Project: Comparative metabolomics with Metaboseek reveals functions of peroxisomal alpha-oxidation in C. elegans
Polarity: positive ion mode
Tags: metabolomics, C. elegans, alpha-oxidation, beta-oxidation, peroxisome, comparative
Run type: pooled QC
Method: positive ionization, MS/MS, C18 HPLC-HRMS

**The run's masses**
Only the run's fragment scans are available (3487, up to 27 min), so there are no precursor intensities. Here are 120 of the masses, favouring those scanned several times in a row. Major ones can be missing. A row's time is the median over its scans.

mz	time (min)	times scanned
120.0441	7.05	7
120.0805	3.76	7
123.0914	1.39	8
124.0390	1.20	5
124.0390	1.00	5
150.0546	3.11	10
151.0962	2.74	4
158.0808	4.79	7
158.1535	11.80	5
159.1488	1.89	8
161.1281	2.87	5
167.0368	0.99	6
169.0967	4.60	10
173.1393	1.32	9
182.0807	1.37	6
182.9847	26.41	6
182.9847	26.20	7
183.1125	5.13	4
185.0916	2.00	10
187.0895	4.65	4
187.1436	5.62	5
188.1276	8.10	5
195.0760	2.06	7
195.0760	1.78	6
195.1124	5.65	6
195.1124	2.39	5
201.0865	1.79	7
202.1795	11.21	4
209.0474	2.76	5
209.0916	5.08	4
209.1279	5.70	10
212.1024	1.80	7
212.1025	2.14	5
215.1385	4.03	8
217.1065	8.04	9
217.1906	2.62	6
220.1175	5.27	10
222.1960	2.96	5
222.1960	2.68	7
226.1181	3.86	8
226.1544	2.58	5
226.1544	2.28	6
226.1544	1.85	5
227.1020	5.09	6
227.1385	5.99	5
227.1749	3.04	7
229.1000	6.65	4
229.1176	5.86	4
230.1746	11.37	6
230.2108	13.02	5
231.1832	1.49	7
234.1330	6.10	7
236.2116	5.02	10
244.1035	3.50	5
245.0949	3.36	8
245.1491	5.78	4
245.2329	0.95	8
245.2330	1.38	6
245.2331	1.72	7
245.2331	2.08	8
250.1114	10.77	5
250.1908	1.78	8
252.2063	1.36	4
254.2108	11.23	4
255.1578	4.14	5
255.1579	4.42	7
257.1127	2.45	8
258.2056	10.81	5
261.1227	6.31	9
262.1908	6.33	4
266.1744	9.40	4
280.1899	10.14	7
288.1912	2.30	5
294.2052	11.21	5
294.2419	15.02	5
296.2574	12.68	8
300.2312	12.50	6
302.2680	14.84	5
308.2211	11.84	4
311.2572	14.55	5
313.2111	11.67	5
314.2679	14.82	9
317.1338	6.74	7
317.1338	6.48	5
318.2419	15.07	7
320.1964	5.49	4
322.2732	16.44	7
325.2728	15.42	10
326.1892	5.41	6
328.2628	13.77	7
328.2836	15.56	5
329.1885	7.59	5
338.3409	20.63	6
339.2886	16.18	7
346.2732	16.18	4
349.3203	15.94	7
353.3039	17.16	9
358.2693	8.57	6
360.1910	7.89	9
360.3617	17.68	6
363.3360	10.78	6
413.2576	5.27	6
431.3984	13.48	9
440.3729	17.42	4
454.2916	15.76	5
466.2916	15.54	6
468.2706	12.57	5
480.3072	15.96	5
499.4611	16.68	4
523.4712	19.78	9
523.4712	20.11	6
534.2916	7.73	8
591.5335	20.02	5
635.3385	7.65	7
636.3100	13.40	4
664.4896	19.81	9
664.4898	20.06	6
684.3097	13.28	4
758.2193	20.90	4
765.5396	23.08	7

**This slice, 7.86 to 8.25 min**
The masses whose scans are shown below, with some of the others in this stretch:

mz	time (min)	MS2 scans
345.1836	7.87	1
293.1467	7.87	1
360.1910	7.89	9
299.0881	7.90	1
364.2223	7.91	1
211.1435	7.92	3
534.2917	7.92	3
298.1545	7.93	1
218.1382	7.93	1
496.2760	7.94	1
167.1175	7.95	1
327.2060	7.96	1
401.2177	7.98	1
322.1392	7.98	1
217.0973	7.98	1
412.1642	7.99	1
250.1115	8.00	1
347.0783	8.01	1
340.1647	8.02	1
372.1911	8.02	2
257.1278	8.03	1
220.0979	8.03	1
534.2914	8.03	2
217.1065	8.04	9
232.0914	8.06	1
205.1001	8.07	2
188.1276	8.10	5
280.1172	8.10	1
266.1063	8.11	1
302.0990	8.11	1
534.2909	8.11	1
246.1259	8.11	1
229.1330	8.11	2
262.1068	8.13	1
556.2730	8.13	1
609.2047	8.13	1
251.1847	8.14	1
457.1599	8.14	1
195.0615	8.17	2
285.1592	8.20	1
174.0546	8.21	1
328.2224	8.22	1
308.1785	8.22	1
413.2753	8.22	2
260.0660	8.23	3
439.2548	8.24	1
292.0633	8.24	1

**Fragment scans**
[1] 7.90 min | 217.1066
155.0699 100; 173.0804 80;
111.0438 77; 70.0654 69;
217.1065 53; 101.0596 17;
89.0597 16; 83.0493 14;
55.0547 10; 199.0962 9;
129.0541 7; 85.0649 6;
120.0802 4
Precursor loses C6H10O5 to 55.0547. Fragments with one fitting formula: 173.0804 C8H13O4+, 155.0699 C8H11O3+, 129.0541 C6H9O3+, 111.0438 C6H7O2+, 101.0596 C5H9O2+, 89.0597 C4H9O2+, 85.0649 C5H9O+, 83.0493 C5H7O+, 70.0654 C4H8N+. Often a marker: 89.0597 (polyethylene glycol unit), 70.0654 (proline immonium); isomers are possible.

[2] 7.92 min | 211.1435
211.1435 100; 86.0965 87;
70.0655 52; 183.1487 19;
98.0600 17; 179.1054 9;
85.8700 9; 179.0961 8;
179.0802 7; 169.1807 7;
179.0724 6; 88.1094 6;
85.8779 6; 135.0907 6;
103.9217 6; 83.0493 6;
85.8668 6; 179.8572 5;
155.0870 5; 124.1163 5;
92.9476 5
Likely formula C11H18N2O2 ([M+H]+, ion C11H19N2O2+). Class: Carboxylic acids and derivatives.
Ranked candidates for C11H18N2O2 [M+H]+:
- Cyclo(proline-leucine), CC(C)CC1NC(=O)C2CCCN2C1=O (19%)
- something else (81%)
Annotated peaks:
- 211.1435 precursor
- 183.1487 C10H19N2O+
- 135.0907 C8H11N2+
- 98.0600 C5H8NO+
- 86.0965 C5H12N+
- 83.0493 C5H7O+
- 70.0655 C4H8N+

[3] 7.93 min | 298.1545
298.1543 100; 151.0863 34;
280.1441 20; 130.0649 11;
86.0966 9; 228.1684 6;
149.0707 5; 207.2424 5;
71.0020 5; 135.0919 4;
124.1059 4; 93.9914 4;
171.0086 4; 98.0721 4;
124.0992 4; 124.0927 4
Likely formula C17H19N3O2 ([M+H]+, ion C17H20N3O2+).
Annotated peaks:
- 298.1543 precursor
- 280.1441 C17H18N3O+
- 151.0863 C8H11N2O+
- 149.0707 C8H9N2O+
- 135.0919 C8H11N2+
- 130.0649 C9H8N+
- 93.9914 C4NO2+
- 86.0966 C5H12N+

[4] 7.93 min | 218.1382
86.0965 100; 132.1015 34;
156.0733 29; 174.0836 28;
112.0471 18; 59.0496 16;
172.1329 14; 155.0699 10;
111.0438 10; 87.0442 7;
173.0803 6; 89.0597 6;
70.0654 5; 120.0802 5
Ion formula probably C10H20NO4+. This spectrum alone may not be enough to confirm it.
Annotated peaks:
- 173.0803 C8H13O4+
- 172.1329 C9H18NO2+
- 155.0699 C8H11O3+
- 132.1015 C6H14NO2+
- 120.0802 C8H10N+
- 111.0438 C6H7O2+
- 89.0597 C4H9O2+
- 87.0442 C4H7O2+
- 86.0965 C5H12N+
- 70.0654 C4H8N+
- 59.0496 C3H7O+

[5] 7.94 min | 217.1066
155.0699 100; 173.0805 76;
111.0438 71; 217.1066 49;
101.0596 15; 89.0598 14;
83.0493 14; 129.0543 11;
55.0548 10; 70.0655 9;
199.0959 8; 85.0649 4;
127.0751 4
Ion formula C10H17O5+; adduct and structure open.
Annotated peaks:
- 217.1066 precursor
- 199.0959 C10H15O4+
- 173.0805 C8H13O4+
- 155.0699 C8H11O3+
- 129.0543 C6H9O3+
- 127.0751 C7H11O2+
- 111.0438 C6H7O2+
- 101.0596 C5H9O2+
- 89.0598 C4H9O2+
- 85.0649 C5H9O+
- 83.0493 C5H7O+
- 55.0548 C4H7+

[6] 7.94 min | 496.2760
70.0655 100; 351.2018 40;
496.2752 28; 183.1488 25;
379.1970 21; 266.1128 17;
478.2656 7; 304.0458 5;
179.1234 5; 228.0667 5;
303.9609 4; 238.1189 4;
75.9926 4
Likely formula C23H37N5O7 ([M+H]+, ion C23H38N5O7+). Class: Polypeptides.
Ranked candidates for C23H37N5O7 [M+H]+:
- CCC(C)C(NC(=O)C1CCCN1C(=O)CNC(=O)C1CCC(=O)N1)C(=O)NC(C(=O)O)C(C)C (in silico) (8%)
- CC(C)CC(NC(=O)C1CCCN1C(=O)CNC(=O)C1CCC(=O)N1)C(=O)NC(C(=O)O)C(C)C (in silico) (6%)
- something else (86%)
Annotated peaks:
- 496.2752 precursor
- 478.2656 C23H36N5O6+
- 379.1970 C18H27N4O5+
- 351.2018 C17H27N4O4+
- 266.1128 C12H16N3O4+
- 238.1189 C11H16N3O3+
- 183.1488 C10H19N2O+
- 70.0655 C4H8N+

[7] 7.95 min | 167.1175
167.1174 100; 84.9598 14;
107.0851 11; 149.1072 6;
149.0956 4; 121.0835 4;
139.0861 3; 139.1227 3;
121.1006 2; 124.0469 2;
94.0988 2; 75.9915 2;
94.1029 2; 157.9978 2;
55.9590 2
Likely formula C9H14N2O ([M+H]+, ion C9H15N2O+).

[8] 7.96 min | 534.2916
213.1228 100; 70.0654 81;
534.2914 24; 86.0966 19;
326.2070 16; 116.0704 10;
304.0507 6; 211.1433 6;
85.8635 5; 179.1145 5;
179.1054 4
Likely formula C26H39N5O7 ([M+H]+, ion C26H40N5O7+).
Annotated peaks:
- 534.2914 precursor
- 326.2070 C16H28N3O4+
- 213.1228 C10H17N2O3+
- 211.1433 C11H19N2O2+
- 179.1054 C11H15O2+
- 116.0704 C5H10NO2+
- 86.0966 C5H12N+
- 70.0654 C4H8N+

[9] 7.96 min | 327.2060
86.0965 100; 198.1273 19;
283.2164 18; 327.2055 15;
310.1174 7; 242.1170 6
Likely formula C20H26N2O2 ([M+H]+, ion C20H27N2O2+).
Ranked candidates for C20H26N2O2 [M+H]+:
- 2-(diethylamino)-N-[2-(2-phenylethoxy)phenyl]acetamide, CCN(CC)CC(=O)Nc1ccccc1OCCc1ccccc1 (24%)
- 2-(diethylamino)-N-[4-(2-phenylethoxy)phenyl]acetamide, CCN(CC)CC(=O)Nc1ccc(OCCc2ccccc2)cc1 (6%)
- 2-(diethylamino)-N-[3-(2-phenylethoxy)phenyl]acetamide, CCN(CC)CC(=O)Nc1cccc(OCCc2ccccc2)c1 (4%)
- Cc1nc(Cc2ccccc2)c2c(c1OCCNC(C)C)COC2 (in silico) (3%)
- something else (63%)
Annotated peaks:
- 327.2055 precursor
- 283.2164 C19H27N2+
- 242.1170 C15H16NO2+
- 198.1273 C14H16N+
- 86.0965 C5H12N+

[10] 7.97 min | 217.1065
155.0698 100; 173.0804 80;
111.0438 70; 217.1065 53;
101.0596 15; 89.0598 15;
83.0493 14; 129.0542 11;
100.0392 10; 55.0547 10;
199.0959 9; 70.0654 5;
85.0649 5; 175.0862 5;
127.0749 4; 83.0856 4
Ion formula C10H17O5+; adduct and structure open.
Annotated peaks:
- 217.1065 precursor
- 199.0959 C10H15O4+
- 173.0804 C8H13O4+
- 155.0698 C8H11O3+
- 129.0542 C6H9O3+
- 127.0749 C7H11O2+
- 111.0438 C6H7O2+
- 101.0596 C5H9O2+
- 89.0598 C4H9O2+
- 85.0649 C5H9O+
- 83.0856 C6H11+
- 83.0493 C5H7O+
- 55.0547 C4H7+

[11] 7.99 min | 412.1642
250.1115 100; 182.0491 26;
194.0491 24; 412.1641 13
Likely formula C17H25N5O5S ([M+H]+, ion C17H26N5O5S+). Class: Purine nucleosides.
Ranked candidates for C17H25N5O5S [M+H]+:
- CSc1nc(NCC=C(C)C)c2ncn(C3OC(CO)C(O)C(O)C3O)c2n1 (in silico) (21%)
- something else (79%)
Annotated peaks:
- 412.1641 precursor
- 250.1115 C11H16N5S+
- 194.0491 C7H8N5S+
- 182.0491 C6H8N5S+

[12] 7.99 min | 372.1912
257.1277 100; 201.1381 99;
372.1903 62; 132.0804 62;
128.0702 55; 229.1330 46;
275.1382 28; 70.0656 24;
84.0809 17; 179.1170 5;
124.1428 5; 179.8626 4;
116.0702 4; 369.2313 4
Likely formula C20H25N3O4 ([M+H]+, ion C20H26N3O4+). Class: Carboxylic acids and derivatives.
Annotated peaks:
- 372.1903 precursor
- 275.1382 C15H19N2O3+
- 257.1277 C15H17N2O2+
- 229.1330 C14H17N2O+
- 201.1381 C13H17N2+
- 179.1170 C10H15N2O+
- 132.0804 C9H10N+
- 128.0702 C6H10NO2+
- 116.0702 C5H10NO2+
- 84.0809 C5H10N+
- 70.0656 C4H8N+

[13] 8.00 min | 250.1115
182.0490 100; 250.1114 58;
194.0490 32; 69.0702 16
Ion formula C11H16N5S+; adduct and structure open.
Annotated peaks:
- 250.1114 precursor
- 194.0490 C7H8N5S+
- 182.0490 C6H8N5S+
- 69.0702 C5H9+

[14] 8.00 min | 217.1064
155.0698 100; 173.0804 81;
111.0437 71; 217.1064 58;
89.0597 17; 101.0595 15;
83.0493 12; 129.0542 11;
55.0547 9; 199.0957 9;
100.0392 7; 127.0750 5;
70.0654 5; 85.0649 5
Ion formula C10H17O5+; adduct and structure open.
Annotated peaks:
- 217.1064 precursor
- 199.0957 C10H15O4+
- 173.0804 C8H13O4+
- 155.0698 C8H11O3+
- 129.0542 C6H9O3+
- 127.0750 C7H11O2+
- 111.0437 C6H7O2+
- 101.0595 C5H9O2+
- 89.0597 C4H9O2+
- 85.0649 C5H9O+
- 83.0493 C5H7O+
- 55.0547 C4H7+

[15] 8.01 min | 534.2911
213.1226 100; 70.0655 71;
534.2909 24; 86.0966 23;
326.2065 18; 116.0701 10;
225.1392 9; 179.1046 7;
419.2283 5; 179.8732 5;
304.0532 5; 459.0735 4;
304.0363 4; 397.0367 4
Likely formula C26H39N5O7 ([M+H]+, ion C26H40N5O7+).
Annotated peaks:
- 534.2909 precursor
- 419.2283 C21H31N4O5+
- 326.2065 C16H28N3O4+
- 213.1226 C10H17N2O3+
- 116.0701 C5H10NO2+
- 86.0966 C5H12N+
- 70.0655 C4H8N+

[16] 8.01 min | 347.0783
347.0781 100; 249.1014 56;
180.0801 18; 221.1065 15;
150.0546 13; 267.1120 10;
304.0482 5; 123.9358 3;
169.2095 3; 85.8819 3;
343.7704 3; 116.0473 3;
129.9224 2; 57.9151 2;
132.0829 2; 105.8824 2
Tentative formulas, best first: C17H16ClN2O4+ 0.50. Precursor loses HPO3 to 267.1120, H3PO4 to 249.1014.

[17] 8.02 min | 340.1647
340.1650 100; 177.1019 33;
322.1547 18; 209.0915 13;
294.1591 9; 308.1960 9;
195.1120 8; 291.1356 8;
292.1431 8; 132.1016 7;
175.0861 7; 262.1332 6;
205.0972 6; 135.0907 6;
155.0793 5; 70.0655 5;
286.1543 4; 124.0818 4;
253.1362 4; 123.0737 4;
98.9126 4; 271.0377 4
Ion formula C19H22N3O3+; adduct and structure open.
Annotated peaks:
- 340.1650 precursor
- 322.1547 C19H20N3O2+
- 294.1591 C18H20N3O+
- 292.1431 C18H18N3O+
- 291.1356 C18H17N3O+•
- 286.1543 C16H20N3O2+
- 262.1332 C17H16N3+
- 209.0915 C10H13N2O3+
- 205.0972 C11H13N2O2+
- 195.1120 C10H15N2O2+
- 177.1019 C10H13N2O+
- 175.0861 C10H11N2O+
- 135.0907 C8H11N2+
- 132.1016 C6H14NO2+
- 70.0655 C4H8N+

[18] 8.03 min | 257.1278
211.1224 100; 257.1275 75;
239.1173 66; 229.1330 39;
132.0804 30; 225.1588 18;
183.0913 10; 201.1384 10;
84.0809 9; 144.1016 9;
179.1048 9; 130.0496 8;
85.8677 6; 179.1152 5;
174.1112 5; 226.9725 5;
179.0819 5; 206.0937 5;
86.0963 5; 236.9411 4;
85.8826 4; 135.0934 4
Ion formula C15H17N2O2+; adduct and structure open.
Annotated peaks:
- 257.1275 precursor
- 239.1173 C15H15N2O+
- 229.1330 C14H17N2O+
- 211.1224 C14H15N2+
- 201.1384 C13H17N2+
- 183.0913 C12H11N2+
- 179.0819 C9H11N2O2+
- 132.0804 C9H10N+
- 86.0963 C5H12N+
- 84.0809 C5H10N+

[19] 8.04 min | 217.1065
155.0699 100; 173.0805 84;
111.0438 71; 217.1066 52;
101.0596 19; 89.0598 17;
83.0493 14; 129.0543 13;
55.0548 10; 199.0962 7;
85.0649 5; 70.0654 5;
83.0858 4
Ion formula C10H17O5+; adduct and structure open.
Annotated peaks:
- 217.1066 precursor
- 199.0962 C10H15O4+
- 173.0805 C8H13O4+
- 155.0699 C8H11O3+
- 129.0543 C6H9O3+
- 111.0438 C6H7O2+
- 101.0596 C5H9O2+
- 89.0598 C4H9O2+
- 85.0649 C5H9O+
- 83.0858 C6H11+
- 83.0493 C5H7O+
- 55.0548 C4H7+

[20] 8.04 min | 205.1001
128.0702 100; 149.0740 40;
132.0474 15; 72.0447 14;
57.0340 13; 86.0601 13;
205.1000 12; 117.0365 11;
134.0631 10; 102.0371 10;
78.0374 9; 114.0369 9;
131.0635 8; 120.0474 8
Ion formula C8H17N2O2S+; adduct and structure open. Class: Carboxylic acids and derivatives.
Annotated peaks:
- 205.1000 precursor
- 149.0740 C5H13N2OS+
- 134.0631 C5H12NOS+
- 132.0474 C5H10NOS+
- 131.0635 C5H11N2S+
- 128.0702 C6H10NO2+
- 120.0474 C4H10NOS+
- 117.0365 C5H9OS+
- 114.0369 C5H8NS+
- 102.0371 C4H8NS+
- 86.0601 C4H8NO+
- 78.0374 C2H8NS+
- 72.0447 C3H6NO+
- 57.0340 C3H5O+

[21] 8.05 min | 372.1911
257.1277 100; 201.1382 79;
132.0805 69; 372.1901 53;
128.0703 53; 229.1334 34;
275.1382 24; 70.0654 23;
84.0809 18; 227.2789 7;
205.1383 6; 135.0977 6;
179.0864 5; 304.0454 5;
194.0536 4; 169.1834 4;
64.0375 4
Likely formula C20H25N3O4 ([M+H]+, ion C20H26N3O4+). Class: Carboxylic acids and derivatives.
Annotated peaks:
- 372.1901 precursor
- 275.1382 C15H19N2O3+
- 257.1277 C15H17N2O2+
- 229.1334 C14H17N2O+
- 201.1382 C13H17N2+
- 132.0805 C9H10N+
- 128.0703 C6H10NO2+
- 84.0809 C5H10N+
- 70.0654 C4H8N+

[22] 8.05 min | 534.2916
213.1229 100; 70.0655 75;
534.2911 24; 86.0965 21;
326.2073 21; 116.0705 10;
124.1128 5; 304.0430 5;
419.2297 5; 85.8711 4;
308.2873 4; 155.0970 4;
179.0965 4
Likely formula C26H39N5O7 ([M+H]+, ion C26H40N5O7+).
Annotated peaks:
- 534.2911 precursor
- 326.2073 C16H28N3O4+
- 213.1229 C10H17N2O3+
- 124.1128 C8H14N+
- 116.0705 C5H10NO2+
- 86.0965 C5H12N+
- 70.0655 C4H8N+

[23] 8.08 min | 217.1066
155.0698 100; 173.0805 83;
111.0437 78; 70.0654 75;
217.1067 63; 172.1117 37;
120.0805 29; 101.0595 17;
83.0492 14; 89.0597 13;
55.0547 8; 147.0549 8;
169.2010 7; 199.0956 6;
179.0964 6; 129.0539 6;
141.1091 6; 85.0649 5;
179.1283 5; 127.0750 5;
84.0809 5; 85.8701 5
Fragments with one fitting formula: 173.0805 C8H13O4+, 155.0698 C8H11O3+, 129.0539 C6H9O3+, 127.0750 C7H11O2+, 120.0805 C8H10N+, 111.0437 C6H7O2+, 101.0595 C5H9O2+, 89.0597 C4H9O2+, 85.0649 C5H9O+, 84.0809 C5H10N+, 83.0492 C5H7O+, 70.0654 C4H8N+. Often a marker: 120.0805 (phenylalanine immonium), 70.0654 (proline immonium); isomers are possible.

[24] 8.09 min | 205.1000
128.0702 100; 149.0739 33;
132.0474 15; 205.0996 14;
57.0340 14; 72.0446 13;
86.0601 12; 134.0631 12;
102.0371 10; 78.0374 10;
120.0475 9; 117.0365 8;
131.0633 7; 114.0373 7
Likely formula C8H16N2O2S ([M+H]+, ion C8H17N2O2S+). Class: Carboxylic acids and derivatives.
Ranked candidates for C8H16N2O2S [M+H]+:
- CCC(=O)NCCC(=O)NCCS (in silico) (10%)
- something else (90%)
Annotated peaks:
- 205.0996 precursor
- 149.0739 C5H13N2OS+
- 134.0631 C5H12NOS+
- 132.0474 C5H10NOS+
- 131.0633 C5H11N2S+
- 128.0702 C6H10NO2+
- 120.0475 C4H10NOS+
- 117.0365 C5H9OS+
- 114.0373 C5H8NS+
- 102.0371 C4H8NS+
- 86.0601 C4H8NO+
- 78.0374 C2H8NS+
- 72.0446 C3H6NO+
- 57.0340 C3H5O+

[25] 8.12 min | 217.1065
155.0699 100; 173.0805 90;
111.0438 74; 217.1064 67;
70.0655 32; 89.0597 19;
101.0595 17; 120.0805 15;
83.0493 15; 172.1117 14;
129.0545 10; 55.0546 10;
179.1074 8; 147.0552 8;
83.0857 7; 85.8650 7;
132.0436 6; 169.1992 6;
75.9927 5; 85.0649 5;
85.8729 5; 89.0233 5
Fragments with one fitting formula: 173.0805 C8H13O4+, 155.0699 C8H11O3+, 129.0545 C6H9O3+, 120.0805 C8H10N+, 111.0438 C6H7O2+, 101.0595 C5H9O2+, 89.0597 C4H9O2+, 85.0649 C5H9O+, 83.0857 C6H11+, 83.0493 C5H7O+, 70.0655 C4H8N+. Often a marker: 120.0805 (phenylalanine immonium), 89.0597 (polyethylene glycol unit), 70.0655 (proline immonium); isomers are possible.

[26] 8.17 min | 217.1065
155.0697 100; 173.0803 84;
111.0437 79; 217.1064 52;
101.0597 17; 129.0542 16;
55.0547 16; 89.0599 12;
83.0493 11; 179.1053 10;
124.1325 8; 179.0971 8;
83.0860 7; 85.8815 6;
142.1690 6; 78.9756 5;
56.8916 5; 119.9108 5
[M+H]+ of C10H16O5; best candidate, uncertain: Lactone G (AA-DEG), O=C1CCCCC(=O)OCCOCCO1.
Ranked candidates for C10H16O5 [M+H]+:
- Lactone G (AA-DEG), O=C1CCCCC(=O)OCCOCCO1 (52%)
- something else (48%)
Annotated peaks:
- 217.1064 precursor
- 173.0803 C8H13O4+
- 155.0697 C8H11O3+
- 129.0542 C6H9O3+
- 111.0437 C6H7O2+
- 101.0597 C5H9O2+
- 89.0599 C4H9O2+
- 83.0860 C6H11+
- 83.0493 C5H7O+
- 55.0547 C4H7+

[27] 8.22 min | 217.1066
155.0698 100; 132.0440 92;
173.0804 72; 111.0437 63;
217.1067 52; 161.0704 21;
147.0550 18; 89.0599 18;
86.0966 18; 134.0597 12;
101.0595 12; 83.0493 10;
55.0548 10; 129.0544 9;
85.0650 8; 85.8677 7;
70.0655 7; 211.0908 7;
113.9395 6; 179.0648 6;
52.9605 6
Fragments with one fitting formula: 173.0804 C8H13O4+, 155.0698 C8H11O3+, 129.0544 C6H9O3+, 111.0437 C6H7O2+, 101.0595 C5H9O2+, 89.0599 C4H9O2+, 86.0966 C5H12N+, 85.0650 C5H9O+, 83.0493 C5H7O+. Often a marker: 89.0599 (polyethylene glycol unit), 86.0966 (leucine or isoleucine immonium); isomers are possible.

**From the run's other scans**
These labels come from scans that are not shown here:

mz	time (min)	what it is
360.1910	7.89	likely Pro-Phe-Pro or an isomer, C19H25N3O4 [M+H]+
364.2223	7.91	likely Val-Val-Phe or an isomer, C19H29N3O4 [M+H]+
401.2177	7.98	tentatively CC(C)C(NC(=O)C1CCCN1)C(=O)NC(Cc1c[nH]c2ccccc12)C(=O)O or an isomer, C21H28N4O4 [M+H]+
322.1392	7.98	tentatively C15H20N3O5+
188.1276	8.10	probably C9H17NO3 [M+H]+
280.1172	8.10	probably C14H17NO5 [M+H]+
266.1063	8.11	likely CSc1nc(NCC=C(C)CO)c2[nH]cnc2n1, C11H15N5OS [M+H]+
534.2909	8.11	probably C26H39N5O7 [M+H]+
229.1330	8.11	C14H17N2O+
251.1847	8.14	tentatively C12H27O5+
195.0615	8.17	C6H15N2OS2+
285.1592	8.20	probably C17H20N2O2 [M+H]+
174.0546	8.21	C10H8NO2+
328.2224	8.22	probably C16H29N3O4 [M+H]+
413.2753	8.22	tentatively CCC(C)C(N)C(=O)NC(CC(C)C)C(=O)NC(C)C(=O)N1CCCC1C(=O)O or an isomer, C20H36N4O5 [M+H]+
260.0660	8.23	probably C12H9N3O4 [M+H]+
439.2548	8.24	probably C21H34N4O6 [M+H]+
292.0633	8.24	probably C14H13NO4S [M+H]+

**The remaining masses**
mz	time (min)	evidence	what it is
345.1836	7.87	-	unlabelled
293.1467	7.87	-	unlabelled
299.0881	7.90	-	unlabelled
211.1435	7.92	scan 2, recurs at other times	probably C11H18N2O2 [M+H]+ (perhaps background, or a peak's tail)
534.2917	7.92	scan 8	probably C26H39N5O7 [M+H]+
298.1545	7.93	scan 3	probably C17H19N3O2 [M+H]+
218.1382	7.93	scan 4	tentatively C10H20NO4+
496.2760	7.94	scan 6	probably C23H37N5O7 [M+H]+
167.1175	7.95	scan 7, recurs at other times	probably C9H14N2O [M+H]+ (perhaps background, or a peak's tail)
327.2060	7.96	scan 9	probably C20H26N2O2 [M+H]+
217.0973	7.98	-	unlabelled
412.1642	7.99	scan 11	probably C17H25N5O5S [M+H]+
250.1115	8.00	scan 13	C11H16N5S+
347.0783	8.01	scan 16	unlabelled
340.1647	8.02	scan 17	C19H22N3O3+
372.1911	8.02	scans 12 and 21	probably C20H25N3O4 [M+H]+
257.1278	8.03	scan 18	C15H17N2O2+
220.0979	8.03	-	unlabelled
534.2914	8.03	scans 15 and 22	probably C26H39N5O7 [M+H]+
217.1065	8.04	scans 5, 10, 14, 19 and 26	tentatively Lactone G (AA-DEG), C10H16O5 [M+H]+, usually a lab contaminant
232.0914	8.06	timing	probably [M+2Na-H]+ of the molecule that gives 188.1276 (C9H17NO3)
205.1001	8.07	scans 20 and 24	probably C8H16N2O2S [M+H]+
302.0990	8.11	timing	probably [M+Na]+ of the molecule that gives 280.1172 (C14H17NO5)
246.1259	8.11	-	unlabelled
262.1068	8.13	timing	probably [M+H-H2O]+ of the molecule that gives 280.1172 (C14H17NO5)
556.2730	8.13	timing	probably [M+Na]+ of the molecule that gives 534.2909 (C26H39N5O7)
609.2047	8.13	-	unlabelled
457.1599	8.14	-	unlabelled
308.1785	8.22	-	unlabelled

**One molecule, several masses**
- At 8.10 min, 2 masses probably come from one molecule, C9H17NO3: 188.1276 [M+H]+ and 232.0914 [M+2Na-H]+.
- At 8.10 min, 3 masses probably come from one molecule, C14H17NO5: 280.1172 [M+H]+, 302.0990 [M+Na]+ and 262.1068 [M+H-H2O]+.
- At 8.11 min, 2 masses probably come from one molecule, C26H39N5O7: 534.2909 [M+H]+ and 556.2730 [M+Na]+.